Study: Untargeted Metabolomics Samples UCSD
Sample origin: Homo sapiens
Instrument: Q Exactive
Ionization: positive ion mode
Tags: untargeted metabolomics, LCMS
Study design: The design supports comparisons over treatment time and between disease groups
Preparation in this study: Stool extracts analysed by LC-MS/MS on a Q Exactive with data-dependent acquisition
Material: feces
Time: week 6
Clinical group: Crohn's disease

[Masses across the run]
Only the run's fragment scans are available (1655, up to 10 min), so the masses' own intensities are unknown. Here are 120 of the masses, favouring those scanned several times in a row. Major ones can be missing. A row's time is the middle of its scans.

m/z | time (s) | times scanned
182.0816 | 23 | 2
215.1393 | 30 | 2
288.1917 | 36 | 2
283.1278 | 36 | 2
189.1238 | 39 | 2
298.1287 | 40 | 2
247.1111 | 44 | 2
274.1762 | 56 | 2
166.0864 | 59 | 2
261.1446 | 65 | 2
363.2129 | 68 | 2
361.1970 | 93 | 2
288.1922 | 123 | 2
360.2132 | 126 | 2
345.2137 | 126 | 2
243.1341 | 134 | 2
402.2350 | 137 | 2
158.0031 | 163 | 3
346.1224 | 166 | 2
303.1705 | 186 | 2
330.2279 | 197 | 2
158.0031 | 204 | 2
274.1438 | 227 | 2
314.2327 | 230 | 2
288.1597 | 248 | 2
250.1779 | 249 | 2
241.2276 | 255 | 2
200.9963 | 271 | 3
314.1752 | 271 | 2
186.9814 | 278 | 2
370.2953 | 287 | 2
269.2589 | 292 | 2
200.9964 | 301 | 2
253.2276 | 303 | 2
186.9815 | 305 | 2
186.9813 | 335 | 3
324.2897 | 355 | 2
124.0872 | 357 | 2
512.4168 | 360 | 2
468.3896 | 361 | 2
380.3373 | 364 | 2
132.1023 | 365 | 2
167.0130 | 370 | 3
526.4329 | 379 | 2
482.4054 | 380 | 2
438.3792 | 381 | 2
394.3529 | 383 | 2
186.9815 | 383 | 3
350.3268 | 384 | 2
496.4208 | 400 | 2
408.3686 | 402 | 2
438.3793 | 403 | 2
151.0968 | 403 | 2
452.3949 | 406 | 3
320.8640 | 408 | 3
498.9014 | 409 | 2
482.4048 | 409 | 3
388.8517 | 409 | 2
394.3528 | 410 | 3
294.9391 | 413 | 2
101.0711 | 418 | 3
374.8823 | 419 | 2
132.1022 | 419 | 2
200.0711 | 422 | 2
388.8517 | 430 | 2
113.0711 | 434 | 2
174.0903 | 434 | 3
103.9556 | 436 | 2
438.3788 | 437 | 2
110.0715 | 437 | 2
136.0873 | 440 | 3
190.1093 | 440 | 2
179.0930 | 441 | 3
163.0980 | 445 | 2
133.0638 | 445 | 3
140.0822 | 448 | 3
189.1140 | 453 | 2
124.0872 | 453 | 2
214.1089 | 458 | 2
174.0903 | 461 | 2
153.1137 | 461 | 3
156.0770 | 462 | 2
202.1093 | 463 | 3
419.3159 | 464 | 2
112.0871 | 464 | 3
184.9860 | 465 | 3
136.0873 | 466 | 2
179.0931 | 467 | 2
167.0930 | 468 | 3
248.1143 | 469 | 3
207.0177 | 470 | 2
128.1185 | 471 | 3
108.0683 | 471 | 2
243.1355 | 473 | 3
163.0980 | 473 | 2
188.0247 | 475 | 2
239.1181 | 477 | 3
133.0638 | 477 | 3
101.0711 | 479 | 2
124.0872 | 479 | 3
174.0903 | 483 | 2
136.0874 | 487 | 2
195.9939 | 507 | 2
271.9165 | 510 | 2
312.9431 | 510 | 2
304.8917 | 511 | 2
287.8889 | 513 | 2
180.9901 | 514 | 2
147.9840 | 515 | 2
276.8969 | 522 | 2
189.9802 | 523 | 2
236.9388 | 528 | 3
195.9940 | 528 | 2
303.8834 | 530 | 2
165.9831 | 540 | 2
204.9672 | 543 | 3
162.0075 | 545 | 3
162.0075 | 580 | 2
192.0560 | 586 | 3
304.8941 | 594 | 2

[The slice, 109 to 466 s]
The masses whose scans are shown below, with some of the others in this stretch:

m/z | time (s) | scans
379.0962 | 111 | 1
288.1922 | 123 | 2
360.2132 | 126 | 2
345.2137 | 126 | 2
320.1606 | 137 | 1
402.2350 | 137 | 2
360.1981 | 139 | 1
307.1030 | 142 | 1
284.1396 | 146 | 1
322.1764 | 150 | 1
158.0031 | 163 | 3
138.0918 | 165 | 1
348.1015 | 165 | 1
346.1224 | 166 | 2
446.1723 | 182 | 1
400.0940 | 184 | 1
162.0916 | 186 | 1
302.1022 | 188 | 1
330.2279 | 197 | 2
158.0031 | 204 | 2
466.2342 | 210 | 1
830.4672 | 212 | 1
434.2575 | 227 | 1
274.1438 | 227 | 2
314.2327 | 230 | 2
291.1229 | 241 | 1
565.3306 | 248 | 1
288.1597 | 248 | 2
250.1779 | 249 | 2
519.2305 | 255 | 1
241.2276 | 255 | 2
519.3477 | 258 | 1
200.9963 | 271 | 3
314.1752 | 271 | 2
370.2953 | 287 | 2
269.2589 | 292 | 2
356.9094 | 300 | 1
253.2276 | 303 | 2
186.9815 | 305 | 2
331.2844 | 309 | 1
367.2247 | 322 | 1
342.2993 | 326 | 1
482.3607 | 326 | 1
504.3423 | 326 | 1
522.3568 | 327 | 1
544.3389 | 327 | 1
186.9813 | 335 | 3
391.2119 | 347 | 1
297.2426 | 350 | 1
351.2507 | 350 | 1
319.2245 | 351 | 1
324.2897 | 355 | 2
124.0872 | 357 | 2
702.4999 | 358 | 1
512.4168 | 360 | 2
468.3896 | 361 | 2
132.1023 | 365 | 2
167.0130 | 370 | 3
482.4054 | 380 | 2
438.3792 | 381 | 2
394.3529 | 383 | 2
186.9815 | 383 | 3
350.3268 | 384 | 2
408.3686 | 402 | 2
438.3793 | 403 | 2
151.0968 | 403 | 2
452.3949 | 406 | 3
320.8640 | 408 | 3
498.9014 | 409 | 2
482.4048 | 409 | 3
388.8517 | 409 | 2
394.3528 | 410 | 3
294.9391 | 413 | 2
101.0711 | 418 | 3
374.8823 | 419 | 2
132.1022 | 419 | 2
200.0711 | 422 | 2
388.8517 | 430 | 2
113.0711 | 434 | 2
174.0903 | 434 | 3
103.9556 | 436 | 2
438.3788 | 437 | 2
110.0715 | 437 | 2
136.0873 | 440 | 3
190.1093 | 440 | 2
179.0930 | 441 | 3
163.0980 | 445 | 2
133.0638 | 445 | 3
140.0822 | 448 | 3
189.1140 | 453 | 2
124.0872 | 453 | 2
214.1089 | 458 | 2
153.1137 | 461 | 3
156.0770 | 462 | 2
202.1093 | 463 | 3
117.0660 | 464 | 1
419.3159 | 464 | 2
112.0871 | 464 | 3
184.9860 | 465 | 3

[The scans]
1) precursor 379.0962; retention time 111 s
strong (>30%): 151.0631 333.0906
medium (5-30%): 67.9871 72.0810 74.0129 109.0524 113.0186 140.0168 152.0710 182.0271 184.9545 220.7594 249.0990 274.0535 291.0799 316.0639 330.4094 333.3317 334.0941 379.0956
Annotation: Best ion formula, uncertain: C17H19N2O6S+. Confidence 0.75.
Assigned peaks: m/z 72.0810 C4H10N+ | m/z 109.0524 C6H7NO+• | m/z 140.0168 C6H6NOS+ | m/z 151.0631 C8H9NO2+• | m/z 152.0710 C8H10NO2+ | m/z 182.0271 C8H8NO2S+ | m/z 274.0535 C14H12NO3S+ | m/z 291.0799 C14H15N2O3S+ (loss of C3H4O3) | m/z 316.0639 C16H14NO4S+ (loss of CH5NO2) | m/z 333.0906 C16H17N2O4S+ (loss of CH2O2) | m/z 379.0956 C17H19N2O6S+ (precursor)

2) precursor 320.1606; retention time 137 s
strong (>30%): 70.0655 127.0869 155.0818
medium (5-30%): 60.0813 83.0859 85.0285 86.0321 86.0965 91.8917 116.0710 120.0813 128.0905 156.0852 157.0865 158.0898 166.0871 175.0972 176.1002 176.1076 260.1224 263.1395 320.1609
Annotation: [M+H]+ of C16H21N3O4; a weak lead is Gly-Phe-Pro, NCC(=O)NC(Cc1ccccc1)C(=O)N1CCCC1C(=O)O or something close to it. Confidence 0.51.
Chance of each structure for C16H21N3O4 [M+H]+: Gly-Phe-Pro, NCC(=O)NC(Cc1ccccc1)C(=O)N1CCCC1C(=O)O (34%) | Gly-Pro-Phe, NCC(=O)N1CCCC1C(=O)NC(Cc1ccccc1)C(=O)O (15%) | other (51%)
Assigned peaks: m/z 60.0813 C3H10N+ | m/z 70.0655 C4H8N+ | m/z 83.0859 C6H11+ | m/z 85.0285 C4H5O2+ | m/z 86.0965 C5H12N+ | m/z 116.0710 C5H10NO2+ | m/z 120.0813 C8H10N+ | m/z 127.0869 C6H11N2O+ | m/z 155.0818 C7H11N2O2+ | m/z 166.0871 C9H12NO2+ | m/z 175.0972 C8H15O4+ | m/z 176.1076 C11H14NO+ | m/z 263.1395 C14H19N2O3+ (loss of C2H3NO) | m/z 320.1609 C16H22N3O4+ (precursor)

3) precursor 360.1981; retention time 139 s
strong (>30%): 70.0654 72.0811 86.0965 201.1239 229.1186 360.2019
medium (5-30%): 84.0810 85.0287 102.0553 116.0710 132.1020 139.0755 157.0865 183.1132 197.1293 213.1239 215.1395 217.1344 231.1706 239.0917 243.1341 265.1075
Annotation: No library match. Tentative formulas, best first: C12H30N3O9+ 0.45. Fragments with one fitting formula: 157.0865 C8H13O3+, 139.0755 C8H11O2+, 132.1020 C6H14NO2+, 116.0710 C5H10NO2+, 102.0553 C4H8NO2+, 86.0965 C5H12N+, 85.0287 C4H5O2+, 84.0810 C5H10N+, 72.0811 C4H10N+, 70.0654 C4H8N+. Possible markers: 86.0965 (leucine or isoleucine immonium), 70.0654 (proline immonium).

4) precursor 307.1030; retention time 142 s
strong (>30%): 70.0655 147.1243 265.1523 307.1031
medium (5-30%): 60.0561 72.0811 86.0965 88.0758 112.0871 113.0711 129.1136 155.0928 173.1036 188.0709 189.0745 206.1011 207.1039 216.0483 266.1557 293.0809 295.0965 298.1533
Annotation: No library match. Formula: undetermined. Fragments with one fitting formula: 173.1036 C6H13N4O2+, 155.0928 C6H11N4O+, 147.1243 C5H15N4O+, 129.1136 C5H13N4+, 113.0711 C5H9N2O+, 112.0871 C5H10N3+, 88.0758 C4H10NO+, 86.0965 C5H12N+, 72.0811 C4H10N+, 70.0655 C4H8N+. Possible markers: 70.0655 (proline immonium).

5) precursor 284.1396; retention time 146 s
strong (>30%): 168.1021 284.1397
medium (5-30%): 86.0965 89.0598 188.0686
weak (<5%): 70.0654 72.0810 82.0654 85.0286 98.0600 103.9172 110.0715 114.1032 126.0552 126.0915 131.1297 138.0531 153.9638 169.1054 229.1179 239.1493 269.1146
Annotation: Best ion formula, uncertain: C16H18N3O2+. Confidence 0.61.
Assigned peaks: m/z 70.0654 C4H8N+ | m/z 86.0965 C5H12N+ | m/z 98.0600 C5H8NO+ | m/z 168.1021 C9H14NO2+ | m/z 284.1397 C16H18N3O2+ (precursor)

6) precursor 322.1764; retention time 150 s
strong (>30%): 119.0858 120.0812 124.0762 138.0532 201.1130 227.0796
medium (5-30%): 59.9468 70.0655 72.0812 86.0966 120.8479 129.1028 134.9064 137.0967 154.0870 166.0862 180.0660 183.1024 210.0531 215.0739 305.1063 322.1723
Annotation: Best ion formula, uncertain: C16H24N3O4+. Confidence 0.54.
Assigned peaks: m/z 70.0655 C4H8N+ | m/z 72.0812 C4H10N+ | m/z 86.0966 C5H12N+ | m/z 119.0858 C9H11+ | m/z 120.0812 C8H10N+ | m/z 124.0762 C7H10NO+ | m/z 129.1028 C6H13N2O+ | m/z 137.0967 C9H13O+ | m/z 154.0870 C8H12NO2+ | m/z 166.0862 C9H12NO2+ | m/z 180.0660 C9H10NO3+ | m/z 183.1024 C10H15O3+ | m/z 201.1130 C10H17O4+

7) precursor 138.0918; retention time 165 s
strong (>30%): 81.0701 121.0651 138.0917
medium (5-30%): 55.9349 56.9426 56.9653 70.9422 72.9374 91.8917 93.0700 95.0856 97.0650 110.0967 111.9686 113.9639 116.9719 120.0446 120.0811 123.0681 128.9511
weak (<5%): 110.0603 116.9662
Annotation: Best ion formula, uncertain: C8H12NO+. Confidence 0.76.
Chance of each structure for C8H11NO [M+H]+: 4-hydroxy-2,6-dimethylaniline, Cc1cc(O)cc(C)c1N (17%) | 2-Ethyl-3-hydroxy-6-methylpyridine, CCc1nc(C)ccc1O (3%) | 4-Amino-2,3-dimethylphenol, Cc1c(N)ccc(O)c1C (3%) | other (77%)
Assigned peaks: m/z 81.0701 C6H9+ (loss of C2H3NO) | m/z 93.0700 C7H9+ (loss of CH3NO) | m/z 95.0856 C7H11+ (loss of HNCO) | m/z 97.0650 C6H9O+ (loss of C2H3N) | m/z 110.0603 C6H8NO+ (loss of C2H4) | m/z 110.0967 C7H12N+ (loss of CO) | m/z 120.0811 C8H10N+ (loss of H2O) | m/z 121.0651 C8H9O+ (loss of NH3) | m/z 138.0917 C8H12NO+ (precursor)

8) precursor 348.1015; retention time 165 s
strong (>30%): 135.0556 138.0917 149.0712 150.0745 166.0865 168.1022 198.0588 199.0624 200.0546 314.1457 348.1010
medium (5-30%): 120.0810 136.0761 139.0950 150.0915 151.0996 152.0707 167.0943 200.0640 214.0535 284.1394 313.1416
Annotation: [M+H]+ of C16H17N3O4S; a weak lead is COc1c(C)cnc(CS(=O)(=O)c2nc3ccc(O)cc3[nH]2)c1C or something close to it. Confidence 0.52. Likely class: Benzimidazoles.
Chance of each structure for C16H17N3O4S [M+H]+: COc1c(C)cnc(CS(=O)(=O)c2nc3ccc(O)cc3[nH]2)c1C (40%) | other (60%)
Assigned peaks: m/z 120.0810 C8H10N+ | m/z 135.0556 C7H7N2O+ | m/z 136.0761 C8H10NO+ | m/z 138.0917 C8H12NO+ | m/z 149.0712 C8H9N2O+ | m/z 150.0915 C9H12NO+ | m/z 151.0996 C9H13NO+• | m/z 152.0707 C8H10NO2+ | m/z 166.0865 C9H12NO2+ | m/z 167.0943 C9H13NO2+• | m/z 168.1022 C9H14NO2+ | m/z 198.0588 C9H12NO2S+ | m/z 214.0535 C9H12NO3S+ | m/z 284.1394 C16H18N3O2+ (loss of O2S) | m/z 348.1010 C16H18N3O4S+ (precursor)

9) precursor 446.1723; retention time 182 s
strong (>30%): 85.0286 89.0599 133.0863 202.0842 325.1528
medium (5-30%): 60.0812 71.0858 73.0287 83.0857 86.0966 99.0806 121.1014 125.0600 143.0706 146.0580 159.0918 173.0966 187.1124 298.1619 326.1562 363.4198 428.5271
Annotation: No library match. Tentative formulas, best first: C20H29N3NaO5S+ 0.13. Fragments with one fitting formula: 159.0918 C10H11N2+, 143.0706 C7H11O3+, 133.0863 C6H13O3+, 125.0600 C7H9O2+, 121.1014 C9H13+, 99.0806 C6H11O+, 89.0599 C4H9O2+, 86.0966 C5H12N+, 85.0286 C4H5O2+, 83.0857 C6H11+, 73.0287 C3H5O2+, 71.0858 C5H11+, 60.0812 C3H10N+. Possible markers: 133.0863 (polyethylene glycol unit), 89.0599 (polyethylene glycol unit), 85.0286 (the acylcarnitine marker).

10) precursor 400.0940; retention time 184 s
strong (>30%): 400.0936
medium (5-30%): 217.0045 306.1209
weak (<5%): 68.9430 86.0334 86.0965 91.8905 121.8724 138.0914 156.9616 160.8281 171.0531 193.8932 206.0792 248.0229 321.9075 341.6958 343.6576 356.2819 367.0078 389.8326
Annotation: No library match. Tentative formulas, best first: C17H17F3N3O3S+ 0.16. Fragments with one fitting formula: 138.0914 C8H12NO+, 86.0965 C5H12N+. Possible markers: 86.0965 (leucine or isoleucine immonium).

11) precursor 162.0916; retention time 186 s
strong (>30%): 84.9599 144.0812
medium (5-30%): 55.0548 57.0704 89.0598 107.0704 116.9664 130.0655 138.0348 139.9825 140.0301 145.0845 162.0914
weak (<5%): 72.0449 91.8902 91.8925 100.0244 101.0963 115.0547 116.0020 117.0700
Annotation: Tentatively Indole-3-ethanol, OCCc1c[nH]c2ccccc12 (C10H11NO, [M+H]+). Confidence 0.69. Likely class: Indoles and derivatives.
Chance of each structure for C10H11NO [M+H]+: Indole-3-ethanol, OCCc1c[nH]c2ccccc12 (69%) | other (31%)
Assigned peaks: m/z 55.0548 C4H7+ | m/z 57.0704 C4H9+ | m/z 117.0700 C9H9+ (loss of CH3NO) | m/z 130.0655 C9H8N+ (loss of CH4O) | m/z 144.0812 C10H10N+ (loss of H2O) | m/z 162.0914 C10H12NO+ (precursor)

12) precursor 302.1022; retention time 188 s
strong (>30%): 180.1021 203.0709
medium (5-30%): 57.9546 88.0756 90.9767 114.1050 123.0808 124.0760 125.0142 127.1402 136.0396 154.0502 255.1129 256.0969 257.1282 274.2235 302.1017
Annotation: Composition C16H16NO5+; not identified further. A better scan would help confirm this.

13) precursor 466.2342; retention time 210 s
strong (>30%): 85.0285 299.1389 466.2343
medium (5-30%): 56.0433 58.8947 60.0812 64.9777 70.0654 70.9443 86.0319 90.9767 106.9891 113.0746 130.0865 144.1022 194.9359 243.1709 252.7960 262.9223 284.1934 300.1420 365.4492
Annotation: Best ion formula, uncertain: C26H32N3O5+. Confidence 0.74.
Assigned peaks: m/z 60.0812 C3H10N+ | m/z 70.0654 C4H8N+ | m/z 85.0285 C4H5O2+ | m/z 130.0865 C6H12NO2+ | m/z 144.1022 C7H14NO2+ | m/z 243.1709 C12H23N2O3+ | m/z 299.1389 C17H19N2O3+ | m/z 466.2343 C26H32N3O5+ (precursor)

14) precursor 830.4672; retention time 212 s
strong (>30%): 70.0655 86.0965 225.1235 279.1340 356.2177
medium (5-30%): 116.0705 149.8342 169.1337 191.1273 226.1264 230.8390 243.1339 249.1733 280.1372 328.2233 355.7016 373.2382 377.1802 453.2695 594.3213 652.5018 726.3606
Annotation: Ion C41H64N7O11+, likely [M+H]+ of C41H63N7O11; structure open. Confidence 0.81.
Assigned peaks: m/z 70.0655 C4H8N+ | m/z 86.0965 C5H12N+ | m/z 116.0705 C5H10NO2+ | m/z 169.1337 C9H17N2O+ | m/z 191.1273 C9H19O4+ | m/z 225.1235 C11H17N2O3+ | m/z 243.1339 C11H19N2O4+ | m/z 279.1340 C14H19N2O4+ | m/z 328.2233 C16H30N3O4+ | m/z 356.2177 C17H30N3O5+ | m/z 453.2695 C21H41O10+ | m/z 726.3606 C38H52N3O11+

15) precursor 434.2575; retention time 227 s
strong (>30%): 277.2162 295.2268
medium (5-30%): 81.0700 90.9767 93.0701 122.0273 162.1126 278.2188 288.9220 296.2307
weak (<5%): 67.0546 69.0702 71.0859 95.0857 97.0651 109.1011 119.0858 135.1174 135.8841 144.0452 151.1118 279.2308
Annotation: Ion C21H40NO6S+, likely [M+H]+ of C21H39NO6S; structure open. A better scan would help confirm this. Confidence 0.84.
Assigned peaks: m/z 67.0546 C5H7+ | m/z 69.0702 C5H9+ | m/z 81.0700 C6H9+ | m/z 93.0701 C7H9+ | m/z 119.0858 C9H11+ | m/z 122.0273 C3H8NO2S+ | m/z 135.1174 C10H15+ | m/z 151.1118 C10H15O+ | m/z 162.1126 C7H16NO3+ | m/z 277.2162 C18H29O2+ | m/z 295.2268 C18H31O3+

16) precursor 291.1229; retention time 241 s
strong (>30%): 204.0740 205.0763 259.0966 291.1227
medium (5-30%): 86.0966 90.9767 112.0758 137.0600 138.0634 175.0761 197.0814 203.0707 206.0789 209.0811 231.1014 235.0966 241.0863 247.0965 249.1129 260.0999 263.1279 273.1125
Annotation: Best ion formula, uncertain: C16H19O5+.

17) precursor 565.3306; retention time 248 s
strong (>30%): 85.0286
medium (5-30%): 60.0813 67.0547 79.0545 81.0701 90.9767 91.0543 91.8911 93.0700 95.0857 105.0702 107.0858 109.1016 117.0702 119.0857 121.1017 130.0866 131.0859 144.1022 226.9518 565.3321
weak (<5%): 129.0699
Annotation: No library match. Tentative formulas, best first: C30H49N2O6S+ 0.14. Fragments with one fitting formula: 144.1022 C7H14NO2+, 131.0859 C10H11+, 130.0866 C6H12NO2+, 121.1017 C9H13+, 119.0857 C9H11+, 117.0702 C9H9+, 109.1016 C8H13+, 107.0858 C8H11+, 105.0702 C8H9+, 95.0857 C7H11+, 93.0700 C7H9+, 91.0543 C7H7+, 85.0286 C4H5O2+, 81.0701 C6H9+, 79.0545 C6H7+, 67.0547 C5H7+, 60.0813 C3H10N+. Possible markers: 85.0286 (the acylcarnitine marker).

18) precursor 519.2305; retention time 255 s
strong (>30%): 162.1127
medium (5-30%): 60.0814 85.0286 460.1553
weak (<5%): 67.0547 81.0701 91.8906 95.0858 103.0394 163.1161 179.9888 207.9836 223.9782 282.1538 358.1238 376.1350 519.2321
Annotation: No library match. Formula: undetermined. Fragments with one fitting formula: 162.1127 C7H16NO3+, 85.0286 C4H5O2+. Possible markers: 85.0286 (the acylcarnitine marker).

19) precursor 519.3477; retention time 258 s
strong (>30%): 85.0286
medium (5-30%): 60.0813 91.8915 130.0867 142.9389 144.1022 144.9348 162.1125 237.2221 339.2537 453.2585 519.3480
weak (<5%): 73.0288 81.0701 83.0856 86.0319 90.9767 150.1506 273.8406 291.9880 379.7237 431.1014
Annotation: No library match. Formula: undetermined. Fragments with one fitting formula: 162.1125 C7H16NO3+, 144.1022 C7H14NO2+, 130.0867 C6H12NO2+, 85.0286 C4H5O2+, 60.0813 C3H10N+. Possible markers: 85.0286 (the acylcarnitine marker).

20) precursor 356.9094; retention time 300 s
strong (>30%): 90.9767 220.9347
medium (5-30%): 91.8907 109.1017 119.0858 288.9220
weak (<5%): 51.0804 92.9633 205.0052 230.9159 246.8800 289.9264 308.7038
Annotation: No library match. Formula: undetermined. Fragments with one fitting formula: 119.0858 C9H11+, 109.1017 C8H13+.

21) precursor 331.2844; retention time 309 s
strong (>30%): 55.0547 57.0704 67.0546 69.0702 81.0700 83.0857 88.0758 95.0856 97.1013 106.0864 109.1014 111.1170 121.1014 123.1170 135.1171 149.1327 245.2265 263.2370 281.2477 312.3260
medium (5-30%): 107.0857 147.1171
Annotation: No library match. Formula: undetermined. Fragments with one fitting formula: 123.1170 C9H15+, 121.1014 C9H13+, 111.1170 C8H15+, 109.1014 C8H13+, 107.0857 C8H11+, 106.0864 C4H12NO2+, 97.1013 C7H13+, 95.0856 C7H11+, 88.0758 C4H10NO+, 83.0857 C6H11+, 81.0700 C6H9+, 69.0702 C5H9+, 67.0546 C5H7+, 57.0704 C4H9+, 55.0547 C4H7+.

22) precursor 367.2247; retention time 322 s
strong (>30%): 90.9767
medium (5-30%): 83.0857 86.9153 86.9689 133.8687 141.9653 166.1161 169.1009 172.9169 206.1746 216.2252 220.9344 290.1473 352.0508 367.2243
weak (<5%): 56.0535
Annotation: Best ion formula, uncertain: C19H36KO4+. Another ion of the same compound would help confirm this. Some main peaks are unassigned, so the spectrum may be mixed.

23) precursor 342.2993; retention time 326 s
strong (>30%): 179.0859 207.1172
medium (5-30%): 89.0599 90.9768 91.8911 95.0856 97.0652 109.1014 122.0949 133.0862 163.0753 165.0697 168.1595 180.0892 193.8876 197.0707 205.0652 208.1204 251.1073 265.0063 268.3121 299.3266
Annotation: Best ion formula, uncertain: C20H40NO3+. A better scan would help confirm this. Some main peaks are unassigned, so the spectrum may be mixed.

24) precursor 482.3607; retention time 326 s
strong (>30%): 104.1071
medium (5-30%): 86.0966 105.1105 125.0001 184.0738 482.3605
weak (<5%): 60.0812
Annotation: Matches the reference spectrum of LPC O-16:0: C24H52NO6P, ion [M+H]+. The spectrum gives chain length, not branching or attachment site.
Assigned peaks: m/z 60.0812 C3H10N+ | m/z 86.0966 C5H12N+ | m/z 104.1071 C5H14NO+ | m/z 125.0001 C2H6O4P+ | m/z 184.0738 C5H15NO4P+ | m/z 482.3605 C24H53NO6P+ (precursor)

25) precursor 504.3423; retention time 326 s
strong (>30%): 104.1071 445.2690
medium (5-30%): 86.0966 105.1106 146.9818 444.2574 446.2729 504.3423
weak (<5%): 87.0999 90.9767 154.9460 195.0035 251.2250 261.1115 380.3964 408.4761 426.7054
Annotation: Comes out with scan 24, and the two masses fit one molecule, C24H52NO6P, as [M+H]+ there and [M+Na]+ here. A weak lead: LPC O-16:0, C24H52NO6P, [M+Na]+. Confidence 0.57.
Assigned peaks: m/z 86.0966 C5H12N+ | m/z 104.1071 C5H14NO+ | m/z 146.9818 C2H5NaO4P+ | m/z 195.0035 C3H9NaO6P+ | m/z 445.2690 C21H43NaO6P+ (loss of C3H9N) | m/z 504.3423 C24H52NNaO6P+ (precursor)

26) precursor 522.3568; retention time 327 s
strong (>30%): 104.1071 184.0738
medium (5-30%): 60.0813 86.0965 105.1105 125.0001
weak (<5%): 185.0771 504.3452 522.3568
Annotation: [M+H]+ of LPC 18:1, C26H52NO7P (rule-based lipid annotation).
Assigned peaks: m/z 60.0813 C3H10N+ | m/z 86.0965 C5H12N+ | m/z 104.1071 C5H14NO+ | m/z 125.0001 C2H6O4P+ | m/z 184.0738 C5H15NO4P+ | m/z 522.3568 C26H53NO7P+ (precursor)

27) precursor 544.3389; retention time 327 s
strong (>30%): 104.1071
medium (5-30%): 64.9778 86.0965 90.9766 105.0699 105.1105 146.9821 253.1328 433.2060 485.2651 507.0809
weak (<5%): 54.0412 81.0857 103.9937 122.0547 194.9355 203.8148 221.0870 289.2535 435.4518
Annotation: Elutes with scan 26, and together they fit one molecule, C26H52NO7P, as [M+H]+ there and [M+Na]+ here. A weak lead: LPC 18:1, C26H52NO7P, [M+Na]+. Confidence 0.64.
Assigned peaks: m/z 86.0965 C5H12N+ | m/z 104.1071 C5H14NO+ | m/z 105.0699 C8H9+ | m/z 146.9821 C2H5NaO4P+ | m/z 289.2535 C20H33O+ | m/z 485.2651 C23H43NaO7P+ (loss of C3H9N)

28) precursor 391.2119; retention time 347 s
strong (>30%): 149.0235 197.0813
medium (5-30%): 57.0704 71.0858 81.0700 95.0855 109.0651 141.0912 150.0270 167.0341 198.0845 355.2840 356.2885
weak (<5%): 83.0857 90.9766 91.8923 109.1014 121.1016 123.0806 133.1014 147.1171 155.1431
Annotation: Ion C22H31O6+, likely [M+H]+ of C22H30O6; structure open. Confidence 0.85.
Assigned peaks: m/z 57.0704 C4H9+ | m/z 71.0858 C5H11+ | m/z 81.0700 C6H9+ | m/z 95.0855 C7H11+ | m/z 109.0651 C7H9O+ | m/z 141.0912 C8H13O2+ | m/z 149.0235 C8H5O3+ | m/z 167.0341 C8H7O4+ | m/z 197.0813 C10H13O4+

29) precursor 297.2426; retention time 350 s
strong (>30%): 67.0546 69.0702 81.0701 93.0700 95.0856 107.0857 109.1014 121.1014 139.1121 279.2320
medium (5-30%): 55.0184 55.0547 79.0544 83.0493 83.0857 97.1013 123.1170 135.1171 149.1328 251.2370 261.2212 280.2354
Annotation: A weak lead: FA 18:2;O, C18H32O3, [M+H]+. Confidence 0.69.
Assigned peaks: m/z 55.0184 C3H3O+ | m/z 55.0547 C4H7+ | m/z 67.0546 C5H7+ | m/z 69.0702 C5H9+ | m/z 79.0544 C6H7+ | m/z 81.0701 C6H9+ | m/z 83.0493 C5H7O+ | m/z 83.0857 C6H11+ | m/z 93.0700 C7H9+ | m/z 95.0856 C7H11+ | m/z 97.1013 C7H13+ | m/z 107.0857 C8H11+ | m/z 109.1014 C8H13+ | m/z 121.1014 C9H13+ | m/z 123.1170 C9H15+ | m/z 135.1171 C10H15+ | m/z 139.1121 C9H15O+ | m/z 149.1328 C11H17+ | m/z 251.2370 C17H31O+ (loss of CH2O2) | m/z 261.2212 C18H29O+ (loss of 2 H2O) | m/z 279.2320 C18H31O2+ (loss of H2O)

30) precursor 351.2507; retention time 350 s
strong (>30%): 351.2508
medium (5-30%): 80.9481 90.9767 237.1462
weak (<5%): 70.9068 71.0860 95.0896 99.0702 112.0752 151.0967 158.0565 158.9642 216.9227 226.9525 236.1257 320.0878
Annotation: Best ion formula, uncertain: C19H36NaO4+. A better scan would help confirm this.

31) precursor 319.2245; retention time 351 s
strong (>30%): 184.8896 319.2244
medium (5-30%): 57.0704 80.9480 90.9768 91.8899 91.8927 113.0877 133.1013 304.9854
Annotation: Appears at about the same time as scan 29, and together they fit one molecule, C18H32O3, as [M+H]+ there and [M+Na]+ here. So this ion is probably C18H32NaO3+.

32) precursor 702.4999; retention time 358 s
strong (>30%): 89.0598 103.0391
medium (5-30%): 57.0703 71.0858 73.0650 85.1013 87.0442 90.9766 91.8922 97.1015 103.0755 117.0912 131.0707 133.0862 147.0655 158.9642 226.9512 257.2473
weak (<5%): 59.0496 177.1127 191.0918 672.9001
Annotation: [M+NH4]+ of C34H68O13; a weak lead is CCCCCCCCCCCCOCCOCCOCCOCCOCCOCCOCCOCCOCCOCCOCC(=O)O or something close to it. Confidence 0.53.
Assigned peaks: m/z 57.0703 C4H9+ | m/z 59.0496 C3H7O+ | m/z 71.0858 C5H11+ | m/z 73.0650 C4H9O+ | m/z 85.1013 C6H13+ | m/z 87.0442 C4H7O2+ | m/z 89.0598 C4H9O2+ | m/z 97.1015 C7H13+ | m/z 103.0391 C4H7O3+ | m/z 103.0755 C5H11O2+ | m/z 117.0912 C6H13O2+ | m/z 131.0707 C6H11O3+ | m/z 133.0862 C6H13O3+ | m/z 147.0655 C6H11O4+ | m/z 177.1127 C8H17O4+ | m/z 191.0918 C8H15O5+ | m/z 257.2473 C16H33O2+

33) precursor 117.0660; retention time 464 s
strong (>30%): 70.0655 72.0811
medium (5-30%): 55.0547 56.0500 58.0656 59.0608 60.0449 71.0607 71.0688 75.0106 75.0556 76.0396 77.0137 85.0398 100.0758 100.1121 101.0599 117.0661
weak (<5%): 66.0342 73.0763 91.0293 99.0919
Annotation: Ion C4H9N2O2+, likely [M+H]+ of C4H8N2O2; structure open. Some main peaks are unassigned, so the spectrum may be mixed.

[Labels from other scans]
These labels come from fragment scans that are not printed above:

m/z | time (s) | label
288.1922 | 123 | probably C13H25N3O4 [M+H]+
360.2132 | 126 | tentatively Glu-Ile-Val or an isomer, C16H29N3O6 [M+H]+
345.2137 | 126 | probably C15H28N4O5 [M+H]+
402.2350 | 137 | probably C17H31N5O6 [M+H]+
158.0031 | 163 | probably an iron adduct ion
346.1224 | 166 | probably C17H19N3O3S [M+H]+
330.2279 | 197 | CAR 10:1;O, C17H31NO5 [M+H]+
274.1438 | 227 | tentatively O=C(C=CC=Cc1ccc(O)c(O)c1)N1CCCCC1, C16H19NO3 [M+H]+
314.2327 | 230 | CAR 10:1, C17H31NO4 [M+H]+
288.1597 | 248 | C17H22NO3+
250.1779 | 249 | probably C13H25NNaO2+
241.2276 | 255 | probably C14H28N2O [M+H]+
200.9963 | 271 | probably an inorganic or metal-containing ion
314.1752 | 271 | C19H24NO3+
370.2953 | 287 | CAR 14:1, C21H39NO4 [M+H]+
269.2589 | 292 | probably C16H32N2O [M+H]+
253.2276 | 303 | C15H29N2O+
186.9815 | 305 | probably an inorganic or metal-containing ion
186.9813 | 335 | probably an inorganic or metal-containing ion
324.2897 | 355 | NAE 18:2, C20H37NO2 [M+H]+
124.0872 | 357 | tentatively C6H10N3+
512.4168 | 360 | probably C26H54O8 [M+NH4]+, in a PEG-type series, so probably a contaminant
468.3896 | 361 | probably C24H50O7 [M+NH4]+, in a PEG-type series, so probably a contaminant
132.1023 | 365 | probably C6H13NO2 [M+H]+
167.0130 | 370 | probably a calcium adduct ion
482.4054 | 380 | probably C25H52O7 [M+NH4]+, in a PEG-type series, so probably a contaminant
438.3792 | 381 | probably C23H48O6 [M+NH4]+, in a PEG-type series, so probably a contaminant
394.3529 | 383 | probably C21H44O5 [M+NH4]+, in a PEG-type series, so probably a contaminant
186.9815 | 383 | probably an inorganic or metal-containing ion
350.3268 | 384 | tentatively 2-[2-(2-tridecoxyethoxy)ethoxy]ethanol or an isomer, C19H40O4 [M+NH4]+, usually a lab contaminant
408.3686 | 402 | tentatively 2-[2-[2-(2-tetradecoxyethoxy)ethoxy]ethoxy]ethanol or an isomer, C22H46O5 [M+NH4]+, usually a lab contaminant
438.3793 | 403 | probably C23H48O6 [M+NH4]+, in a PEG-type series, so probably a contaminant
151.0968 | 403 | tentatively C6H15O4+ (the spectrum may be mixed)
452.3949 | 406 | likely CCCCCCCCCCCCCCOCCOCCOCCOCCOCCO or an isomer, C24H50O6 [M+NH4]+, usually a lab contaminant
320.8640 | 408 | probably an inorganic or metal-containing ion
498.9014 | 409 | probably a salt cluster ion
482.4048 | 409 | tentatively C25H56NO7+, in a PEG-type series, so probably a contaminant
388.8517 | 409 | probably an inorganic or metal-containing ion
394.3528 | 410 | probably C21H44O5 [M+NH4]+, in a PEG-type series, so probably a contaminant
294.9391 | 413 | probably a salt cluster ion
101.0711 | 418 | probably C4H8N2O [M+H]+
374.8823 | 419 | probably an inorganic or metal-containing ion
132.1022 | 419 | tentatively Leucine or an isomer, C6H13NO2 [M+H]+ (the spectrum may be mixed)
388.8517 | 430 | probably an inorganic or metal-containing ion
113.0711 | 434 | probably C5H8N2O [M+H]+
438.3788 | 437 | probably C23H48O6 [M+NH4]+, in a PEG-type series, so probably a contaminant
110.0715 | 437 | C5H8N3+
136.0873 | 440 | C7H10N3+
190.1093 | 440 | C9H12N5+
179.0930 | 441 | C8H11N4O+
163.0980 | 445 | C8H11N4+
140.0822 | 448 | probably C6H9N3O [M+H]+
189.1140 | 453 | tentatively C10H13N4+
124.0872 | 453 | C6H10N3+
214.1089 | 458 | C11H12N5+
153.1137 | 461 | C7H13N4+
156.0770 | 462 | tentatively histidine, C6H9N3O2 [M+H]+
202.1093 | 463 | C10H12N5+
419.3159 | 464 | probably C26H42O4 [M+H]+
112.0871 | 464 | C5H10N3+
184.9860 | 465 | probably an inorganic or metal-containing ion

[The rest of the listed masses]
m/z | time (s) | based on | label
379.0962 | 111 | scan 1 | tentatively C17H19N2O6S+
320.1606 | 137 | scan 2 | tentatively Gly-Phe-Pro or an isomer, C16H21N3O4 [M+H]+
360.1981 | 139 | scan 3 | unassigned
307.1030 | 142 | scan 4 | unassigned
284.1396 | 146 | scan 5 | tentatively C16H18N3O2+
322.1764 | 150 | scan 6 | tentatively C16H24N3O4+
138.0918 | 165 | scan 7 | tentatively C8H12NO+
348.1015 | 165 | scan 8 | tentatively COc1c(C)cnc(CS(=O)(=O)c2nc3ccc(O)cc3[nH]2)c1C or an isomer, C16H17N3O4S [M+H]+
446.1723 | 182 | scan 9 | unassigned
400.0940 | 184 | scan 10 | unassigned
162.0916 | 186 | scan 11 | tentatively Indole-3-ethanol, C10H11NO [M+H]+
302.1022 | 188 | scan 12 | probably C16H16NO5+
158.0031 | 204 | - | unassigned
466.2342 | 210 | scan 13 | tentatively C26H32N3O5+
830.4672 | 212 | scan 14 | probably C41H63N7O11 [M+H]+
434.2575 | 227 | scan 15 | probably C21H39NO6S [M+H]+
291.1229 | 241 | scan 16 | tentatively C16H19O5+
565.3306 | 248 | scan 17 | unassigned
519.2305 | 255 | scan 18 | unassigned
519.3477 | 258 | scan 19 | unassigned
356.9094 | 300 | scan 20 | unassigned
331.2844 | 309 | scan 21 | unassigned
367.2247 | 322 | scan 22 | tentatively C19H36KO4+ (the spectrum may be mixed)
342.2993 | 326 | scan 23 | tentatively C20H40NO3+ (the spectrum may be mixed)
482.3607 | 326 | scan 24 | putatively LPC O-16:0, C24H52NO6P [M+H]+
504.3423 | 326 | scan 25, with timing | probably [M+Na]+ of the molecule that gives 482.3607 (putatively LPC O-16:0)
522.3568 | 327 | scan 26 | LPC 18:1, C26H52NO7P [M+H]+
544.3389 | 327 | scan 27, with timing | probably [M+Na]+ of the molecule that gives 522.3568 (LPC 18:1)
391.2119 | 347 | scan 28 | probably C22H30O6 [M+H]+
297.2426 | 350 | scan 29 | tentatively FA 18:2;O, C18H32O3 [M+H]+
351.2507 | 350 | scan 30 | tentatively C19H36NaO4+
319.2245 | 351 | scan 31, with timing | probably [M+Na]+ of the molecule that gives 297.2426 (tentatively FA 18:2;O)
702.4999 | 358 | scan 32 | tentatively CCCCCCCCCCCCOCCOCCOCCOCCOCCOCCOCCOCCOCCOCCOCC(=O)O or an isomer, C34H68O13 [M+NH4]+, usually a lab contaminant
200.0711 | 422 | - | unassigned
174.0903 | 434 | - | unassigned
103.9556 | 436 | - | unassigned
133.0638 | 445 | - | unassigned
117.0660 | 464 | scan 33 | probably C4H8N2O2 [M+H]+ (the spectrum may be mixed)

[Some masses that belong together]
- At 326 s, 2 masses probably come from one molecule, putatively LPC O-16:0 (C24H52NO6P): 482.3607 [M+H]+ and 504.3423 [M+Na]+.
- At 327 s, 2 masses probably come from one molecule, LPC 18:1 (C26H52NO7P): 522.3568 [M+H]+ and 544.3389 [M+Na]+.
- At 350 s, 2 masses probably come from one molecule, tentatively FA 18:2;O (C18H32O3): 297.2426 [M+H]+ and 319.2245 [M+Na]+.